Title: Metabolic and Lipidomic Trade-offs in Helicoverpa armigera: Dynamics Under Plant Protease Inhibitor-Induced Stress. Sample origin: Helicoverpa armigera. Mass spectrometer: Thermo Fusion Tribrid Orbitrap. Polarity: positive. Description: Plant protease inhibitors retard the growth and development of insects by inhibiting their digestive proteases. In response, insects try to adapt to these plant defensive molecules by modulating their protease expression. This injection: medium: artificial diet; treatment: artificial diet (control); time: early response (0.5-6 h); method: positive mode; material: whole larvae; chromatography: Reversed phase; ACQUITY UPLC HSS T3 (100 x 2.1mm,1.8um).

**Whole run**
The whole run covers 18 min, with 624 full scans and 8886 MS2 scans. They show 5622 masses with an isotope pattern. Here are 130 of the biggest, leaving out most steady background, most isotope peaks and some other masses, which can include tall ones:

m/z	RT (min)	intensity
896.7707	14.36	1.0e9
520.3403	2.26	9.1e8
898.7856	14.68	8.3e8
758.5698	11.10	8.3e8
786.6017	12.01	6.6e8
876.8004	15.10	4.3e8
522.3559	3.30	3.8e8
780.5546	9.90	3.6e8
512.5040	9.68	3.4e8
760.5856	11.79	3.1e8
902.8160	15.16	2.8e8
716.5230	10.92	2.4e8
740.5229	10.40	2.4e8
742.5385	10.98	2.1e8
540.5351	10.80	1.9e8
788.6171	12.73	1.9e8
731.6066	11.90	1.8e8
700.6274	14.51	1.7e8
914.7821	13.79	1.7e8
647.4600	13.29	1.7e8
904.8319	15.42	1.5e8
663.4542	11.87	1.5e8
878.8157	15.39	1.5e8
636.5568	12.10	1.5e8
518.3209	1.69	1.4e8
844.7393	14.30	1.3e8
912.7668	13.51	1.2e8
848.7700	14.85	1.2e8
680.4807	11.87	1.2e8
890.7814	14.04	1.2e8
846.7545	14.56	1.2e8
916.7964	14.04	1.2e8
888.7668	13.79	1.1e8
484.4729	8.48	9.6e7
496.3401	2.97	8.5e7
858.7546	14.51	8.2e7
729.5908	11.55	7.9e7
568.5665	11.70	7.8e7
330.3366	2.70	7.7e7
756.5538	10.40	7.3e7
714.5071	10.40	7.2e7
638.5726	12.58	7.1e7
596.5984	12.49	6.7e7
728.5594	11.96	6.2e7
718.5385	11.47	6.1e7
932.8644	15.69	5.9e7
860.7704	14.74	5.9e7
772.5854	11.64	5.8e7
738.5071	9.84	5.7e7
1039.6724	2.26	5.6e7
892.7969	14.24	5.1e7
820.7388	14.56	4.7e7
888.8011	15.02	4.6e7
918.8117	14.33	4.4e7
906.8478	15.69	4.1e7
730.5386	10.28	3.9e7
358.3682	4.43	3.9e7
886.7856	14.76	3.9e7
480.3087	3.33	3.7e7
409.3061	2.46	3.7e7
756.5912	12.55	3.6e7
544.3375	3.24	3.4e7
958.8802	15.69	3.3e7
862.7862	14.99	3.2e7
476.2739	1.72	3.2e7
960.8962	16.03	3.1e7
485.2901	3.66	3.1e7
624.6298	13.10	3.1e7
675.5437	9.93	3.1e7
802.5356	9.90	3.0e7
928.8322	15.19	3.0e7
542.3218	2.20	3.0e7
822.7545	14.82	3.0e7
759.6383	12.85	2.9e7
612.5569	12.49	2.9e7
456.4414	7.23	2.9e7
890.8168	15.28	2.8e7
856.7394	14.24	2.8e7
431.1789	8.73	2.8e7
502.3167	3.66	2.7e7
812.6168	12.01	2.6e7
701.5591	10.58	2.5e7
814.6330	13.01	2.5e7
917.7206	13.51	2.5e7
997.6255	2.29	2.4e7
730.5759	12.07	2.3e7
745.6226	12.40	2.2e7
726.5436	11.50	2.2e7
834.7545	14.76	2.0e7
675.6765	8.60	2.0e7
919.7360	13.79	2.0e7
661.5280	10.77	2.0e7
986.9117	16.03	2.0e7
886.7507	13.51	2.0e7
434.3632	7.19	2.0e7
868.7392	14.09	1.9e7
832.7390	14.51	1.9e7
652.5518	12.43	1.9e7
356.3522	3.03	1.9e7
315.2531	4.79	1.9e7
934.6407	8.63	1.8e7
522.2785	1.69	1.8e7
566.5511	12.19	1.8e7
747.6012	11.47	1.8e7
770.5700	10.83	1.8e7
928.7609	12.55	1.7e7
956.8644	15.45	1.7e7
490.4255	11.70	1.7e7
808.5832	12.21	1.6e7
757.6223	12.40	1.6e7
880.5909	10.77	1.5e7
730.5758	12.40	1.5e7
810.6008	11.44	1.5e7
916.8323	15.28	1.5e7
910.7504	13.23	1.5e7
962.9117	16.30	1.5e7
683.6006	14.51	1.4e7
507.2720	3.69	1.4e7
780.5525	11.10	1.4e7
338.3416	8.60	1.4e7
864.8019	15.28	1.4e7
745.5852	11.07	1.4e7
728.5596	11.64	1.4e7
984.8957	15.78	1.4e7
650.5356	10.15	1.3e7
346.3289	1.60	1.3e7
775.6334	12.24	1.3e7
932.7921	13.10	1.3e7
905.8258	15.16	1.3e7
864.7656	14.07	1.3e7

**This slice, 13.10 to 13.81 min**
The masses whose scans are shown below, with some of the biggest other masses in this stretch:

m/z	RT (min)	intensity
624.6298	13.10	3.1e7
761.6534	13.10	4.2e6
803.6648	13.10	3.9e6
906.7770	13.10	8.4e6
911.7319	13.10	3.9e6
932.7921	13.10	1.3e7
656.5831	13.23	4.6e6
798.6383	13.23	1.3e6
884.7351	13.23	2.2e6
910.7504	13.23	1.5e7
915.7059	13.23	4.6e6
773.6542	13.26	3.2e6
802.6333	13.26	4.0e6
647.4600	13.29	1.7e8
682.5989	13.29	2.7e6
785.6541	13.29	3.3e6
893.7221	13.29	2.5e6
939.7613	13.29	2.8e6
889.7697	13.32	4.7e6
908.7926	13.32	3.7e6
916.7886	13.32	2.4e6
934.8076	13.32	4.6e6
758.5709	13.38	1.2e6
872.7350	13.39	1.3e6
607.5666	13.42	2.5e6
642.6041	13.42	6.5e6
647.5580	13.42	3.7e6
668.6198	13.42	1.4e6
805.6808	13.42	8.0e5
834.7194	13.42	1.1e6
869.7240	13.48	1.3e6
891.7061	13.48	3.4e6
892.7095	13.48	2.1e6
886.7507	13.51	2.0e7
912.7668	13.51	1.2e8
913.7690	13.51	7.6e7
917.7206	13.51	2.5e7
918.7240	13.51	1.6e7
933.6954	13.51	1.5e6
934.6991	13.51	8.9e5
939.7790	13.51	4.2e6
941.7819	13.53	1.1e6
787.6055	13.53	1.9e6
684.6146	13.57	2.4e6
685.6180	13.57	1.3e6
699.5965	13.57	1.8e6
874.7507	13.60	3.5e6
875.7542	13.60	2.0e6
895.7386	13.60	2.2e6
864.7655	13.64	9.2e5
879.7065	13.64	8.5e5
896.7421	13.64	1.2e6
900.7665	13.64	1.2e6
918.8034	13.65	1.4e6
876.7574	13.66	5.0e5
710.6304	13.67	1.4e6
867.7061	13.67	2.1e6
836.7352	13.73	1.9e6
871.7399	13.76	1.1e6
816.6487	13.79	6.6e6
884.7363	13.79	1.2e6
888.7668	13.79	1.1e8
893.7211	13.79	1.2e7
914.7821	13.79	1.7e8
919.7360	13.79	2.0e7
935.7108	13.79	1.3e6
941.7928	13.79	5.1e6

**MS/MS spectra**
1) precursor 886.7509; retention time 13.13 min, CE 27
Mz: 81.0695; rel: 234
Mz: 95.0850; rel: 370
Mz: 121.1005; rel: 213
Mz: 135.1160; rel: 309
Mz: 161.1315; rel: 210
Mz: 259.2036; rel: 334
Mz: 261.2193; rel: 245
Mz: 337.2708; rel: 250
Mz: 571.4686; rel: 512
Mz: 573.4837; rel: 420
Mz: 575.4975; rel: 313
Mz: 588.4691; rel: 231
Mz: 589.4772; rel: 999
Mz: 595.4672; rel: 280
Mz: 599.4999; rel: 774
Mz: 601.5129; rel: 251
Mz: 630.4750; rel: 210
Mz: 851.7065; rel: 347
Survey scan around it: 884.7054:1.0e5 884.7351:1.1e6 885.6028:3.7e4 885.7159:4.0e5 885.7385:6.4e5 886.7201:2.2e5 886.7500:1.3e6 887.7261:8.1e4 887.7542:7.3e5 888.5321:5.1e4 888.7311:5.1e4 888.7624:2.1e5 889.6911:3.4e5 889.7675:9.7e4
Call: The ion is C55H100NO7+. Confidence 0.94. Class: Glycerolipids.
Peak formulas, by exact mass:
81.0695: C6H9+
95.0850: C7H11+
121.1005: C9H13+
135.1160: C10H15+
161.1315: C12H17+
259.2036: C18H27O+
261.2193: C18H29O+
337.2708: C21H37O3+
571.4686: C37H63O4+
573.4837: C37H65O4+
588.4691: C37H64O5+•
589.4772: C37H65O5+
599.4999: C39H67O4+
851.7065: C55H95O6+ loss of H2O + NH3

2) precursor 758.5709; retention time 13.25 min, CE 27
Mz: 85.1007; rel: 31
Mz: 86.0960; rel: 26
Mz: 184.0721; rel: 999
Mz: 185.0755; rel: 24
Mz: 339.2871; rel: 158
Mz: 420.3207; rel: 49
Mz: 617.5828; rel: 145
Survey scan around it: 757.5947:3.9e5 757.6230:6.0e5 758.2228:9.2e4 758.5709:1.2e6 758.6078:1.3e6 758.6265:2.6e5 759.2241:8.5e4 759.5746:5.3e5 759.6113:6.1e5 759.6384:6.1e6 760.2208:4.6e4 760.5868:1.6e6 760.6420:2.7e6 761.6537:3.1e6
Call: Probably PC 34:2, C42H80NO8P, as [M+H]+. Confidence 0.89. The spectrum may be mixed.
Peak formulas, by exact mass:
184.0721: C5H15NO4P+
339.2871: C21H39O3+
420.3207: C22H47NO4P+
617.5828: C41H77O3+

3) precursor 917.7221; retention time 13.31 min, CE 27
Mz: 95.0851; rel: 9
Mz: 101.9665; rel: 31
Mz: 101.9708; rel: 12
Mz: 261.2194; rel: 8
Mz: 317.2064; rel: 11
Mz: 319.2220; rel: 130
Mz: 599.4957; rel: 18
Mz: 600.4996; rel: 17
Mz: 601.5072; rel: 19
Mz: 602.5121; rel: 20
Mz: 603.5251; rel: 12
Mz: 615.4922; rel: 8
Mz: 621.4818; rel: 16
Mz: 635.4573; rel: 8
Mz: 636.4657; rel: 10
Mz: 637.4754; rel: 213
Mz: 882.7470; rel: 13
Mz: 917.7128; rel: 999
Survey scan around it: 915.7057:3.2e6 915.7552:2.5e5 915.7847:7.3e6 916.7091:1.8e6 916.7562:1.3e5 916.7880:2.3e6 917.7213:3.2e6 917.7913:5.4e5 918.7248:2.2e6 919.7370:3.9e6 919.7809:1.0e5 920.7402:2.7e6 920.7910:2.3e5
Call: Tentative composition C57H98NaO7+.
Peak formulas, by exact mass:
95.0851: C7H11+
317.2064: C18H30NaO3+
319.2220: C18H32NaO3+
599.4957: C37H68NaO4+
637.4754: C39H66NaO5+
917.7128: precursor

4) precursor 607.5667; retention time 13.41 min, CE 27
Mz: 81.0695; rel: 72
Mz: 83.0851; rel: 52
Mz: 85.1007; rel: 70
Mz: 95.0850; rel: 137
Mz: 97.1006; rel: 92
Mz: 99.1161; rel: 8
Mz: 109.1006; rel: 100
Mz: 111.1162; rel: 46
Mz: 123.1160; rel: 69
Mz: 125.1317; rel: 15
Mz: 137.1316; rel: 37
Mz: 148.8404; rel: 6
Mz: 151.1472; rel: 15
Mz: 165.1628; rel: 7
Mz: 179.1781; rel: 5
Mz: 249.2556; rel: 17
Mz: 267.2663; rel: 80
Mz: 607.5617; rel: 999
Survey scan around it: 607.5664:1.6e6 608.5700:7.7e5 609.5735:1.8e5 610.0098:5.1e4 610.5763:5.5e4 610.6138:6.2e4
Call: The ion is C39H75O4+. Confidence 1.00. Class: Glycerolipids.
Peak formulas, by exact mass:
81.0695: C6H9+
83.0851: C6H11+
85.1007: C6H13+
95.0850: C7H11+
97.1006: C7H13+
99.1161: C7H15+
109.1006: C8H13+
111.1162: C8H15+
123.1160: C9H15+
125.1317: C9H17+
137.1316: C10H17+
151.1472: C11H19+
165.1628: C12H21+
249.2556: C18H33+
267.2663: C18H35O+
607.5617: precursor

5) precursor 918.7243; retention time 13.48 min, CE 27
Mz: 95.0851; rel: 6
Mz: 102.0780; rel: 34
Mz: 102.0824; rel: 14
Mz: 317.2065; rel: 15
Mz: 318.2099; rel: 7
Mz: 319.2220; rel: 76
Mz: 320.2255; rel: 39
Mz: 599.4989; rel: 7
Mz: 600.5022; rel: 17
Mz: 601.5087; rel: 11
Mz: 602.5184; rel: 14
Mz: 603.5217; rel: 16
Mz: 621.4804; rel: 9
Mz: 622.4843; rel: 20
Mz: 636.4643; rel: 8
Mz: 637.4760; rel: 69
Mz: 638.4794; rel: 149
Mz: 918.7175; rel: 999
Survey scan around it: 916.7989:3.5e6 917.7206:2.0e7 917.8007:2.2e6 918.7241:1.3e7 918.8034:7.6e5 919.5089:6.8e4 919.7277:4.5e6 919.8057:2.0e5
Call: Tentative composition C57H98NaO7+. What was isolated is the M+1 isotope of that ion.

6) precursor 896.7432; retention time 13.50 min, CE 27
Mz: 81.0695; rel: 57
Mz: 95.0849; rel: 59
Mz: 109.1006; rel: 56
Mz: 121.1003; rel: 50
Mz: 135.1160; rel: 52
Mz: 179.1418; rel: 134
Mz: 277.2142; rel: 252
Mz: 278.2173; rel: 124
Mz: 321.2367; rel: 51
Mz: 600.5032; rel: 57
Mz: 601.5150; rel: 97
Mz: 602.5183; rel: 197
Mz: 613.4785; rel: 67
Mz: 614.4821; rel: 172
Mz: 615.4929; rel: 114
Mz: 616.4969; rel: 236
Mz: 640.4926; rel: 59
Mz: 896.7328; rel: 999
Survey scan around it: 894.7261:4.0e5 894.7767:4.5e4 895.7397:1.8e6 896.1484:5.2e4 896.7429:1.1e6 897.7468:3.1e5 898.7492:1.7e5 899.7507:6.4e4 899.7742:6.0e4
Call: Tentative composition C55H100NaO7+.

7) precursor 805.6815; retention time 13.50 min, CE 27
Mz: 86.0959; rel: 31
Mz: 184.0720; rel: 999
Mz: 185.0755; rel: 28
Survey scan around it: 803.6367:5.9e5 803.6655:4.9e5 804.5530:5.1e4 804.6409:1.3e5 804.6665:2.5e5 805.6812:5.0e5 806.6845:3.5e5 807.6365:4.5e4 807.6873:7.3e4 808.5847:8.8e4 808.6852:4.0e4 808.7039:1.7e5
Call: Tentative composition C45H94N2O7P+. Confidence 0.74.
Peak formulas, by exact mass:
184.0720: C5H15NO4P+

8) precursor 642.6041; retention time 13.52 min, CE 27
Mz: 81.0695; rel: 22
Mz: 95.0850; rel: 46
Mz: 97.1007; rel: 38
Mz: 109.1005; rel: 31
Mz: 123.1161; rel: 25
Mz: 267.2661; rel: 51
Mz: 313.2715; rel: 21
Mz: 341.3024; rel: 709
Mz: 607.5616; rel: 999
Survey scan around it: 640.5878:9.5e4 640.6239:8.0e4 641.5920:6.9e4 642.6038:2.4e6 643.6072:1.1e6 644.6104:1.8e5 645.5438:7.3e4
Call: Level 3: DG 18:0_18:0 | C39H76O5 | [M+NH4]+.
Peak formulas, by exact mass:
95.0850: C7H11+
267.2661: C18H35O+
341.3024: C21H41O3+
607.5616: C39H75O4+ loss of H2O + NH3

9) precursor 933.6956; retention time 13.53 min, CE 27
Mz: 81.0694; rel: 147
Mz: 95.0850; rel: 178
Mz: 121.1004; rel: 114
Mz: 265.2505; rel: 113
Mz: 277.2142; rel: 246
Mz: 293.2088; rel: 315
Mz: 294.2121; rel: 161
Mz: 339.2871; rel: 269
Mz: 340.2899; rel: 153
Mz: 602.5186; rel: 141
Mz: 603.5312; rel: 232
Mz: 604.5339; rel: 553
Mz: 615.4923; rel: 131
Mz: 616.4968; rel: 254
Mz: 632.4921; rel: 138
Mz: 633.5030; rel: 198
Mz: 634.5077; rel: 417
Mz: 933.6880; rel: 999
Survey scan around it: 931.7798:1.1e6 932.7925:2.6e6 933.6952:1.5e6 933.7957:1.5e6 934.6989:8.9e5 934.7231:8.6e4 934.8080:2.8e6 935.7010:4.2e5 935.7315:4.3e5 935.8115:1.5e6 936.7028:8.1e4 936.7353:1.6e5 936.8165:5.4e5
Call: This mass peaks at the same time as that of scan 3, and together they fit one molecule, C57H98O7, as [M+Na]+ there and [M+K]+ here. So this ion is probably C57H98KO7+.
Peak formulas, by exact mass:
81.0694: C6H9+
95.0850: C7H11+
121.1004: C9H13+
265.2505: C18H33O+
277.2142: C18H29O2+
293.2088: C18H29O3+
339.2871: C21H39O3+
603.5312: C39H71O4+
615.4923: C39H67O5+
616.4968: C41H69KO+•
633.5030: C39H69O6+
933.6880: precursor

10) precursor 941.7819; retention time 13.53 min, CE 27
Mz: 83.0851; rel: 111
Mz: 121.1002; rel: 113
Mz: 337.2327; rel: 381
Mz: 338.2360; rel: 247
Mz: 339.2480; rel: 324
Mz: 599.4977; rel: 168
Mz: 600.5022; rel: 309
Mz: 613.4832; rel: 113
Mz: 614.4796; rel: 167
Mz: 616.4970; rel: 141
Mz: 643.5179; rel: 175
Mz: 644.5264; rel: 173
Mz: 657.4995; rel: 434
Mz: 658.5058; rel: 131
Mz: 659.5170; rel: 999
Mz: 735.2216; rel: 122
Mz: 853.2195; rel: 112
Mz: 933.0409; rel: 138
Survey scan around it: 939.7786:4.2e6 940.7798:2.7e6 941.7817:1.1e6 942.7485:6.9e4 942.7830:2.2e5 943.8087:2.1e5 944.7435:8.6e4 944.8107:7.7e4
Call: Tentative composition C57H106NaO8+. This ion alone may not settle the call.

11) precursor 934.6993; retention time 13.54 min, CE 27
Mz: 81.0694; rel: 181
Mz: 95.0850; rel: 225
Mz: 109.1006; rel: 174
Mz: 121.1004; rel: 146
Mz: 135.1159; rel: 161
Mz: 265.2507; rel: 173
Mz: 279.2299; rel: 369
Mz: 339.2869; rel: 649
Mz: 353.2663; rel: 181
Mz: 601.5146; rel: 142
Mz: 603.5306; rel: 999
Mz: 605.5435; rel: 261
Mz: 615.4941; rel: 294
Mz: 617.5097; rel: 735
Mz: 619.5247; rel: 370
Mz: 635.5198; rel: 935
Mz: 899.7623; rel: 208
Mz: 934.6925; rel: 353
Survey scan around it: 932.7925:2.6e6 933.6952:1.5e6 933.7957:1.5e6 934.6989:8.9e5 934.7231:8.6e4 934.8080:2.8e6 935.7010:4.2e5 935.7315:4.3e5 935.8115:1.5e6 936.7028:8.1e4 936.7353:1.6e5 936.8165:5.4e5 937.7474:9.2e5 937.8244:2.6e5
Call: By mass alone: 135.1159 C10H15+, 121.1004 C9H13+, 109.1006 C8H13+, 95.0850 C7H11+, 81.0694 C6H9+. No formula scored well. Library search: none. The spectrum may be mixed.

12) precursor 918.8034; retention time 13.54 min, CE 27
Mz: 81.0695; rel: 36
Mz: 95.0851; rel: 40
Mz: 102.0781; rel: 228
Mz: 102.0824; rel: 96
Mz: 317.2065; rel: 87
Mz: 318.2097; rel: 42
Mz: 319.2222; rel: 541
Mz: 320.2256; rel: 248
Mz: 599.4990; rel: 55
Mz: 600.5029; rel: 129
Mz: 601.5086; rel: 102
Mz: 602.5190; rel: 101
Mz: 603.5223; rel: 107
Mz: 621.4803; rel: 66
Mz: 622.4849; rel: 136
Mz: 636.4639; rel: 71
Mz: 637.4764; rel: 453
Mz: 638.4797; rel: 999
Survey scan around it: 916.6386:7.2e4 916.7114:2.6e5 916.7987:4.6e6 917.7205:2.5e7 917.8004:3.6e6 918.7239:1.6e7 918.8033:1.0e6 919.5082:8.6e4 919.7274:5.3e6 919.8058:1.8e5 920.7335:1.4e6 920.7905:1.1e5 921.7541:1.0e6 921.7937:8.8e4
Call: The ion is C57H106NO7+. What was isolated is the M+2 isotope of that ion. The spectrum may be mixed.

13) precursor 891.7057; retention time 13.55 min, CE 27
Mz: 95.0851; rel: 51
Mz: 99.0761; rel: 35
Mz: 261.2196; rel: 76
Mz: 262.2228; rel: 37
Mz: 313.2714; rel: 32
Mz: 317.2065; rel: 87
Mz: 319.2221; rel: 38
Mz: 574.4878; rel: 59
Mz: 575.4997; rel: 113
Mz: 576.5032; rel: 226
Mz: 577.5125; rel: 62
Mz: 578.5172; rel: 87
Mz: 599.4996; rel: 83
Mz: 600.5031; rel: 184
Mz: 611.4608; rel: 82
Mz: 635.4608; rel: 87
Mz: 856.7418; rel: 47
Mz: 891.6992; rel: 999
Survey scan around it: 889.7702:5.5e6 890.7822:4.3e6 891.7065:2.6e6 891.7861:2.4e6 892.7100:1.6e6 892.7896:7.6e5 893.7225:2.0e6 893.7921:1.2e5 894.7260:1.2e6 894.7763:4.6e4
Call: This mass peaks at the same time as that of scan 1, and together they fit one molecule, C55H96O7, as [M+NH4]+ there and [M+Na]+ here. The ion is then C55H96NaO7+.
Peak formulas, by exact mass:
95.0851: C7H11+
261.2196: C18H29O+
313.2714: C19H37O3+
317.2065: C18H30NaO3+
319.2221: C18H32NaO3+
577.5125: C35H70NaO4+
611.4608: C37H64NaO5+
635.4608: C39H64NaO5+
891.6992: precursor

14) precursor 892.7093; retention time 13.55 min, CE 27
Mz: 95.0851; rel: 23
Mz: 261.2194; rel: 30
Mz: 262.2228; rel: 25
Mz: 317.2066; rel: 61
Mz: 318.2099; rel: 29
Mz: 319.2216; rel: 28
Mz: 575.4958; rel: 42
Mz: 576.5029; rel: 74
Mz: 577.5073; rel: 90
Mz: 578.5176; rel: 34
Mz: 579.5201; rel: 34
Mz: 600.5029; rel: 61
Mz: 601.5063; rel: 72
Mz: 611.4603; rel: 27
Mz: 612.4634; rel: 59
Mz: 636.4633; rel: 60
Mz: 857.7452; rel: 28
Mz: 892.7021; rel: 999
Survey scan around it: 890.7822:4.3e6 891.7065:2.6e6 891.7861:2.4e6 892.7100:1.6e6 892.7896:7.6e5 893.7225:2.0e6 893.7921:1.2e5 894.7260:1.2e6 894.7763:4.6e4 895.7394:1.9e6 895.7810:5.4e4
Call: Tentative composition C55H96NaO7+. What was isolated is the M+1 isotope of that ion.

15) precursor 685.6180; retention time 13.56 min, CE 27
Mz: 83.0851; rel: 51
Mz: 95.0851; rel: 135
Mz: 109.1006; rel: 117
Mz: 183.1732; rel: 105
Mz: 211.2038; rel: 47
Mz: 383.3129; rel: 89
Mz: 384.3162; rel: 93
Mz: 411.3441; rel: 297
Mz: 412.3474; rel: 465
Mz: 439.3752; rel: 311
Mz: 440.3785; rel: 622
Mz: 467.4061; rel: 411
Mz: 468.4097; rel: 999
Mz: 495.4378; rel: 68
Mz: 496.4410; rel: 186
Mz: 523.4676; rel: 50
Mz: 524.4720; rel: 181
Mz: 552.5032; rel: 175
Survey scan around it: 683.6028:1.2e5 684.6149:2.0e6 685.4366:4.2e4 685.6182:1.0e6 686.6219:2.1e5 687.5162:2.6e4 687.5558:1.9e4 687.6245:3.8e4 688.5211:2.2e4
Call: The ion is C41H82NO6+. What was isolated is the M+1 isotope of that ion.

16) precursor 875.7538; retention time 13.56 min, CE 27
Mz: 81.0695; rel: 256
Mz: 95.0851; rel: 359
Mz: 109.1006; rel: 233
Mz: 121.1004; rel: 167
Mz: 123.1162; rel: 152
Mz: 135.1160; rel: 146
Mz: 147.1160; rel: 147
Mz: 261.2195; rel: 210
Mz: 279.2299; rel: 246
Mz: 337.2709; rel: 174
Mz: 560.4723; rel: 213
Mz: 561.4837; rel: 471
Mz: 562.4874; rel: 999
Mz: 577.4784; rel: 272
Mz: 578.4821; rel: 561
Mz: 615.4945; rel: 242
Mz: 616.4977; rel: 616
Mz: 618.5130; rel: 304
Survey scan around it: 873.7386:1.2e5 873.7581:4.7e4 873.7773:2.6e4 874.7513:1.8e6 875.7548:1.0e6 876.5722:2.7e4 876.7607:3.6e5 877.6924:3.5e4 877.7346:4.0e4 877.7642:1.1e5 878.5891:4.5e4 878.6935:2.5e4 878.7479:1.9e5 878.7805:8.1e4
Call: Tentative composition C54H100NO7+. What was isolated is the M+1 isotope of that ion. Confidence 0.78.

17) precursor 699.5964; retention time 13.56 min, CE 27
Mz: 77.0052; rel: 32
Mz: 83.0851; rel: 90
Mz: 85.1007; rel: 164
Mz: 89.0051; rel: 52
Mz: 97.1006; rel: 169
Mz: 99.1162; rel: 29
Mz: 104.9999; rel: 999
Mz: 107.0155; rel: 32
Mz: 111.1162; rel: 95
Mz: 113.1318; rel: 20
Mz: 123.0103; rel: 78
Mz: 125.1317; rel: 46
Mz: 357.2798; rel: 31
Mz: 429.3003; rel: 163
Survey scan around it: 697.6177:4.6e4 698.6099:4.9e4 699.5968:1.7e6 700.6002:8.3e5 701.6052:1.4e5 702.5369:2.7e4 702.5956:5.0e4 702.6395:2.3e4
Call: Tentative composition C42H83O5S+. Confidence 0.58.
Peak formulas, by exact mass:
83.0851: C6H11+
85.1007: C6H13+
89.0051: C3H5OS+
97.1006: C7H13+
104.9999: C3H5O2S+
111.1162: C8H15+
123.0103: C3H7O3S+
125.1317: C9H17+
429.3003: C24H45O4S+
Candidates for C42H82O5S [M+H]+, with the chance of each:
0.23 octadecyl 3-(3-octadecoxy-3-oxopropyl)sulfinylpropanoate, CCCCCCCCCCCCCCCCCCOC(=O)CCS(=O)CCC(=O)OCCCCCCCCCCCCCCCCCC
0.03 CC(C)CCCCCCCCCCCCCCCOC(=O)CC[S+]([O-])CCC(=O)OCCCCCCCCCCCCCCCC(C)C (in silico)
0.74 something else

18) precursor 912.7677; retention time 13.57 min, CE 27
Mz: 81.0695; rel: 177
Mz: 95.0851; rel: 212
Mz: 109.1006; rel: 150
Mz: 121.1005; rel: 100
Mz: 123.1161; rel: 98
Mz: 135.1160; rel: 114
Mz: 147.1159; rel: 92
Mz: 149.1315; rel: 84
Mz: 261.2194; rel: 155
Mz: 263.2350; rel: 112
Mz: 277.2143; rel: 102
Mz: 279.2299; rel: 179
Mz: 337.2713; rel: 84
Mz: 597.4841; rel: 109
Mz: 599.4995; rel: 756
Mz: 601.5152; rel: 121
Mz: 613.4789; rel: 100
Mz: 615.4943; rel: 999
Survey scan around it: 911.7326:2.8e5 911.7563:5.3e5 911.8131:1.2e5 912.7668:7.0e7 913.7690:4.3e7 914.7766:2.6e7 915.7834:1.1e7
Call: This mass peaks at the same time as that of scan 3, and the two masses fit one molecule, C57H98O7, as [M+Na]+ there and [M+NH4]+ here. That would make the ion C57H102NO7+.
Peak formulas, by exact mass:
81.0695: C6H9+
95.0851: C7H11+
109.1006: C8H13+
121.1005: C9H13+
123.1161: C9H15+
135.1160: C10H15+
147.1159: C11H15+
149.1315: C11H17+
261.2194: C18H29O+
263.2350: C18H31O+
277.2143: C18H29O2+
279.2299: C18H31O2+
337.2713: C21H37O3+
597.4841: C39H65O4+
599.4995: C39H67O4+
601.5152: C39H69O4+
613.4789: C39H65O5+
615.4943: C39H67O5+

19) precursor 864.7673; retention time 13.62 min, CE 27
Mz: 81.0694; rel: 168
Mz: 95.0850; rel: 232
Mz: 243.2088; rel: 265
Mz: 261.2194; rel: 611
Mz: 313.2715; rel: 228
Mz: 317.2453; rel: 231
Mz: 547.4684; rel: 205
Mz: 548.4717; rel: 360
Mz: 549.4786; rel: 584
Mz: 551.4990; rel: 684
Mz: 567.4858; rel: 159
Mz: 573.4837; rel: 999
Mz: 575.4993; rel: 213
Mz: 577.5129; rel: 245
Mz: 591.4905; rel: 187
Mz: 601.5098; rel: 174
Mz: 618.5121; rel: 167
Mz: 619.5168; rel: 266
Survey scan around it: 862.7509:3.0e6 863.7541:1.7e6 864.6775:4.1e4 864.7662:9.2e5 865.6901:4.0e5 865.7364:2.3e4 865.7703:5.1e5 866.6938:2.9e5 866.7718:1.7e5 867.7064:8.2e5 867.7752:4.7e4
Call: The ion is C53H102NO7+. Confidence 0.94. Class: Glycerolipids.
Peak formulas, by exact mass:
81.0694: C6H9+
95.0850: C7H11+
243.2088: C18H27+
261.2194: C18H29O+
313.2715: C19H37O3+
317.2453: C21H33O2+
547.4684: C35H63O4+
551.4990: C35H67O4+
575.4993: C37H67O4+

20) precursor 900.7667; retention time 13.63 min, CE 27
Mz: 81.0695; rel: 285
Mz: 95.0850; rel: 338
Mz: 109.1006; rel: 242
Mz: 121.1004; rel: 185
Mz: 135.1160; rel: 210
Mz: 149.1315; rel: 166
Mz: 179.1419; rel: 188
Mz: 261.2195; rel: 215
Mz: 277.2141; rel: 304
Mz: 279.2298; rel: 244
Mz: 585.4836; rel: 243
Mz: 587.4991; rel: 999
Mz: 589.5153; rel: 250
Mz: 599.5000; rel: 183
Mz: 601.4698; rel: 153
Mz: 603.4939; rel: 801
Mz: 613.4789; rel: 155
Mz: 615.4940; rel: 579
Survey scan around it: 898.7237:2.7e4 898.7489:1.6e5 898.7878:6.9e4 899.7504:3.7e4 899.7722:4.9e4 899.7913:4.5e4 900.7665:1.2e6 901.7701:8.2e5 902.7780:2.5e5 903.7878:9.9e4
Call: Tentative composition C56H102NO7+.
Peak formulas, by exact mass:
81.0695: C6H9+
95.0850: C7H11+
109.1006: C8H13+
121.1004: C9H13+
135.1160: C10H15+
149.1315: C11H17+
179.1419: C12H19O+
261.2195: C18H29O+
277.2141: C18H29O2+
279.2298: C18H31O2+
585.4836: C38H65O4+
587.4991: C38H67O4+
589.5153: C38H69O4+
599.5000: C39H67O4+
603.4939: C38H67O5+
613.4789: C39H65O5+
615.4940: C39H67O5+

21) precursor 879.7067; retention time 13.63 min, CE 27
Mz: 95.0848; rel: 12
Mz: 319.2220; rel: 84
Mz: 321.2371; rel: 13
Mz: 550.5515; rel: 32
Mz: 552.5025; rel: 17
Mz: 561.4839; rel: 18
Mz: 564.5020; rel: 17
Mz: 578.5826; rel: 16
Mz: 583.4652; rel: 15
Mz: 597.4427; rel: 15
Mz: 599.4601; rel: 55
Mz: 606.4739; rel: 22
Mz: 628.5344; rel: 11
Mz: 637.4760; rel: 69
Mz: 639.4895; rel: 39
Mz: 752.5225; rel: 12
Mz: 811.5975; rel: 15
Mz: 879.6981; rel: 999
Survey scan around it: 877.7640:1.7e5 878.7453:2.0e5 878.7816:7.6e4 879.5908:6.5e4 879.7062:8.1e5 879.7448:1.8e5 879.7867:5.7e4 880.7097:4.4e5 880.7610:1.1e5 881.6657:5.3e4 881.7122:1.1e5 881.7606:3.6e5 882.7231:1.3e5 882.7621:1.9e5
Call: Tentative composition C54H96NaO7+.
Peak formulas, by exact mass:
95.0848: C7H11+
319.2220: C18H32NaO3+
321.2371: C18H34NaO3+
583.4652: C36H64NaO4+
599.4601: C36H64NaO5+
637.4760: C39H66NaO5+
639.4895: C39H68NaO5+
879.6981: precursor

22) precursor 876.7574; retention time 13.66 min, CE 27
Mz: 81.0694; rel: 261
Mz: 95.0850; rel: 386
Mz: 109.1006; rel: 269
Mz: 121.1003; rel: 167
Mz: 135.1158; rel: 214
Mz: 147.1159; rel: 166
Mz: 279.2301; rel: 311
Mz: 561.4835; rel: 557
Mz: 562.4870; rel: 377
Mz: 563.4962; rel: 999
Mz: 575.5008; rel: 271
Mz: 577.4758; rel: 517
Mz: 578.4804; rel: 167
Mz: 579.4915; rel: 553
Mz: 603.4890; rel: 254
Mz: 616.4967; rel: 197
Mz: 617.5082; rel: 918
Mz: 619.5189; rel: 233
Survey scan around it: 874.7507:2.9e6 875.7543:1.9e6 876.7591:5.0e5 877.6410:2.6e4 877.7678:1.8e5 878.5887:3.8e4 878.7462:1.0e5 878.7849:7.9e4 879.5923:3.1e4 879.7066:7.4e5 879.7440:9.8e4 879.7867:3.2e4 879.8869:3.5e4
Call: Tentative composition C54H100NO7+. What was isolated is the M+2 isotope of that ion. Confidence 0.73.

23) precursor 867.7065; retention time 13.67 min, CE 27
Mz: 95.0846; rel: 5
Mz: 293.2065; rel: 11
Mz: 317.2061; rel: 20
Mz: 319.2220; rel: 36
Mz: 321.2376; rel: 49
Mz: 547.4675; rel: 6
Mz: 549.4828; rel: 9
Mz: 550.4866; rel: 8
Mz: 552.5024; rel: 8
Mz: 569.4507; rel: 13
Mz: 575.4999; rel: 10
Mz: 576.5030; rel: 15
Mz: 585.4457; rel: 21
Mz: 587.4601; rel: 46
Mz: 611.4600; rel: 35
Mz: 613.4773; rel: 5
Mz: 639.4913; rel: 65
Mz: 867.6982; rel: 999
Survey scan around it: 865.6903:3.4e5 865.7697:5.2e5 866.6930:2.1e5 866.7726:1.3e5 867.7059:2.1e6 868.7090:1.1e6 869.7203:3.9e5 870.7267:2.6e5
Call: Tentative composition C53H96NaO7+.
Peak formulas, by exact mass:
95.0846: C7H11+
293.2065: C16H30NaO3+
317.2061: C18H30NaO3+
319.2220: C18H32NaO3+
321.2376: C18H34NaO3+
575.4999: C37H67O4+
587.4601: C35H64NaO5+
611.4600: C37H64NaO5+
639.4913: C39H68NaO5+
867.6982: precursor

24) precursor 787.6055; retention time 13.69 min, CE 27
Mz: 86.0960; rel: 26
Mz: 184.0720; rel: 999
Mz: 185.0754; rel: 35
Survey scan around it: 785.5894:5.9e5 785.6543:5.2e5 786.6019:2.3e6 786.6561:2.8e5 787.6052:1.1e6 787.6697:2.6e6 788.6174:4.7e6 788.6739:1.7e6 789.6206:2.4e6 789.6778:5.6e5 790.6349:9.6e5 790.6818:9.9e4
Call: The ion is C44H85NO8P+. Confidence 0.95. Class: Glycerophospholipids. What was isolated is the M+1 isotope of that ion. The spectrum may be mixed.

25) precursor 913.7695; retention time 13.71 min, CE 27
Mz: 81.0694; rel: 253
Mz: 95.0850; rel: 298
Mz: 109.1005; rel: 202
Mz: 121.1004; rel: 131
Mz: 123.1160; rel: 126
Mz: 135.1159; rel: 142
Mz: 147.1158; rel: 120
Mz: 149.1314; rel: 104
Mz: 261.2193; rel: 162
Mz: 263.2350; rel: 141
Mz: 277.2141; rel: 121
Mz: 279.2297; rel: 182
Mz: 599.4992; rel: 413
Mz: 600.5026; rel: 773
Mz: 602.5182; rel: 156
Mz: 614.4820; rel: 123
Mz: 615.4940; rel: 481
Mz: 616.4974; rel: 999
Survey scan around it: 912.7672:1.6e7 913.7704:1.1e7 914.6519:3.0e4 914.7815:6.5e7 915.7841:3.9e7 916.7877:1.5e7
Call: Tentative composition C57H102NO7+. Confidence 0.89. Class: Glycerolipids. What was isolated is the M+1 isotope of that ion.

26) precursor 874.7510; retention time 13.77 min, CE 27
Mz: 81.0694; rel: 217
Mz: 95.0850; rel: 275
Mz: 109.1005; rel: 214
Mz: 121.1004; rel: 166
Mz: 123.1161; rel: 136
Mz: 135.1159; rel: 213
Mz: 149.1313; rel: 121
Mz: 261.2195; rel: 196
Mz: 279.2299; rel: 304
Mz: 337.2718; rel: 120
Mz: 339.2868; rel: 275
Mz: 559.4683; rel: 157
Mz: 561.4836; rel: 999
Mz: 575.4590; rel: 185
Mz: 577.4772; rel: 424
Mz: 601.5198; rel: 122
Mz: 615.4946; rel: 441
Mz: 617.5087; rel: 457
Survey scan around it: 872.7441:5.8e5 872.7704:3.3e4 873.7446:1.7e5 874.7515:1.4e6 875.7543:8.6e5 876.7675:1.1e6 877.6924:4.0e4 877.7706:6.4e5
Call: Tentative composition C54H100NO7+. Confidence 0.80. Class: Glycerolipids.
Peak formulas, by exact mass:
81.0694: C6H9+
95.0850: C7H11+
109.1005: C8H13+
121.1004: C9H13+
123.1161: C9H15+
135.1159: C10H15+
149.1313: C11H17+
261.2195: C18H29O+
279.2299: C18H31O2+
337.2718: C21H37O3+
339.2868: C21H39O3+
559.4683: C36H63O4+
561.4836: C36H65O4+
577.4772: C36H65O5+
615.4946: C39H67O5+
617.5087: C39H69O5+

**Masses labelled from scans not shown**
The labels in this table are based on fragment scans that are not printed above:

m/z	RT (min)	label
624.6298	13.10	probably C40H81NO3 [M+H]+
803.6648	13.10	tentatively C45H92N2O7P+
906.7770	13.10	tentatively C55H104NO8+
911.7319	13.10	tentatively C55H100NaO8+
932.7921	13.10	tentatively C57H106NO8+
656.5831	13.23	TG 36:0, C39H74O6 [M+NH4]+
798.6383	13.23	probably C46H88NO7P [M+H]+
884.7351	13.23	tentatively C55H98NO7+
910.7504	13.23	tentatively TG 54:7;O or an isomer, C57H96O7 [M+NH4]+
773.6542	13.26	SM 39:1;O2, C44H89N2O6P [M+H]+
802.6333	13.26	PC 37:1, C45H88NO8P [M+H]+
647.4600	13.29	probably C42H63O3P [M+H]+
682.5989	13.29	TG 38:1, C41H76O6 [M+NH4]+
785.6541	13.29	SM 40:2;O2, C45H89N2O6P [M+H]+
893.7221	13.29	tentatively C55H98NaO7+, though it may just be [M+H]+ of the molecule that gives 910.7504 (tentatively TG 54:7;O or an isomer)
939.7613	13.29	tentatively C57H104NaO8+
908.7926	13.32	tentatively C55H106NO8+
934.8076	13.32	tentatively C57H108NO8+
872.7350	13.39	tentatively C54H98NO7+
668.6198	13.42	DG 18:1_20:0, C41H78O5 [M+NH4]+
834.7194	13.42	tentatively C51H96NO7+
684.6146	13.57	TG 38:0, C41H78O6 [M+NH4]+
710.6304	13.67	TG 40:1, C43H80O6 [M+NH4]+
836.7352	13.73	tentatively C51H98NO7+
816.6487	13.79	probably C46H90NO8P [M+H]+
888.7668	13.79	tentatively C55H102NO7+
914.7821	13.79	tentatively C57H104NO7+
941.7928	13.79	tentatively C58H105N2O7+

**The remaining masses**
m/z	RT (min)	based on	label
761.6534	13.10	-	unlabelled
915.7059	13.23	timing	probably [M+Na]+ of the molecule that gives 910.7504 (tentatively TG 54:7;O or an isomer)
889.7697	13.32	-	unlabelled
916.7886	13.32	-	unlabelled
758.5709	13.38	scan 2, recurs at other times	likely PC 34:2, C42H80NO8P [M+H]+ (the spectrum may be mixed) (perhaps background, or a peak's tail)
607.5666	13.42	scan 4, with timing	probably [M+H-H2O]+ of the molecule that gives 642.6041 (DG 18:0_18:0)
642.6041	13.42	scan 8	DG 18:0_18:0, C39H76O5 [M+NH4]+
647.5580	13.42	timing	probably [M+Na]+ of the molecule that gives 642.6041 (DG 18:0_18:0)
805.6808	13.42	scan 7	tentatively C45H94N2O7P+
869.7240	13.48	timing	probably [M+H]+ of the molecule that gives 886.7507 (C55H96O7)
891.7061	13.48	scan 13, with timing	probably [M+Na]+ of the molecule that gives 886.7507 (C55H96O7)
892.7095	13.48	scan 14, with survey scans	probably an isotope peak of 891.7061
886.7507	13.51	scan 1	C55H100NO7+, which with 869.7240 and 891.7061 fits [M+NH4]+ of C55H96O7
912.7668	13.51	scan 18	tentatively C57H102NO7+, which with 917.7206 and 933.6954 fits [M+NH4]+ of C57H98O7
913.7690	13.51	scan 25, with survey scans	probably an isotope peak of 912.7668
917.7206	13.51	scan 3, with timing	probably [M+Na]+ of the molecule that gives 912.7668 (tentatively C57H98O7)
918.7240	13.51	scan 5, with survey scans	probably an isotope peak of 917.7206
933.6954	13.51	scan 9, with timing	probably [M+K]+ of the molecule that gives 912.7668 (tentatively C57H98O7)
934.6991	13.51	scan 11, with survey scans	probably an isotope peak of 933.6954
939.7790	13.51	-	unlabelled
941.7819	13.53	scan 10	tentatively C57H106NaO8+
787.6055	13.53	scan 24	perhaps an isotope peak of C44H85NO8P+
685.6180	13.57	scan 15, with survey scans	probably an isotope peak of 684.6146
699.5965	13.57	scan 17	tentatively C42H83O5S+
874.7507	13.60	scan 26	tentatively C54H100NO7+
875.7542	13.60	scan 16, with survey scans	probably an isotope peak of 874.7507
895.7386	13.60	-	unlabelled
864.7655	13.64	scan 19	C53H102NO7+
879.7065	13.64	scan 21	tentatively C54H96NaO7+
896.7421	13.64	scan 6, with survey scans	probably an isotope peak of 895.7386
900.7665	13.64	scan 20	tentatively C56H102NO7+
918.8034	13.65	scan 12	perhaps an isotope peak of C57H106NO7+
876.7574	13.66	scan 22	perhaps an isotope peak of C54H100NO7+
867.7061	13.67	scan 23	tentatively C53H96NaO7+
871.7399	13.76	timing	probably [M+H]+ of the molecule that gives 888.7668 (tentatively C55H98O7)
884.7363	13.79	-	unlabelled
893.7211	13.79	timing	probably [M+Na]+ of the molecule that gives 888.7668 (tentatively C55H98O7)
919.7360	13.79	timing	probably [M+Na]+ of the molecule that gives 914.7821 (tentatively C57H100O7)
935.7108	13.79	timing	probably [M+K]+ of the molecule that gives 914.7821 (tentatively C57H100O7)

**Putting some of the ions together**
- At 13.23 min, 2 masses probably come from one molecule, tentatively TG 54:7;O or an isomer (C57H96O7): 910.7504 [M+NH4]+ and 915.7059 [M+Na]+.
- At 13.42 min, 3 masses probably come from one molecule, DG 18:0_18:0 (C39H76O5): 642.6041 [M+NH4]+, 647.5580 [M+Na]+ and 607.5666 [M+H-H2O]+.
- At 13.51 min, 3 masses probably come from one molecule, C57H98O7: 912.7668 [M+NH4]+, 917.7206 [M+Na]+ and 933.6954 [M+K]+.
- At 13.51 min, 3 masses probably come from one molecule, C55H96O7: 886.7507 [M+NH4]+, 869.7240 [M+H]+ and 891.7061 [M+Na]+.
- At 13.79 min, 3 masses probably come from one molecule, C57H100O7: 914.7821 [M+NH4]+, 919.7360 [M+Na]+ and 935.7108 [M+K]+.
- At 13.79 min, 3 masses probably come from one molecule, C55H98O7: 888.7668 [M+NH4]+, 871.7399 [M+H]+ and 893.7211 [M+Na]+.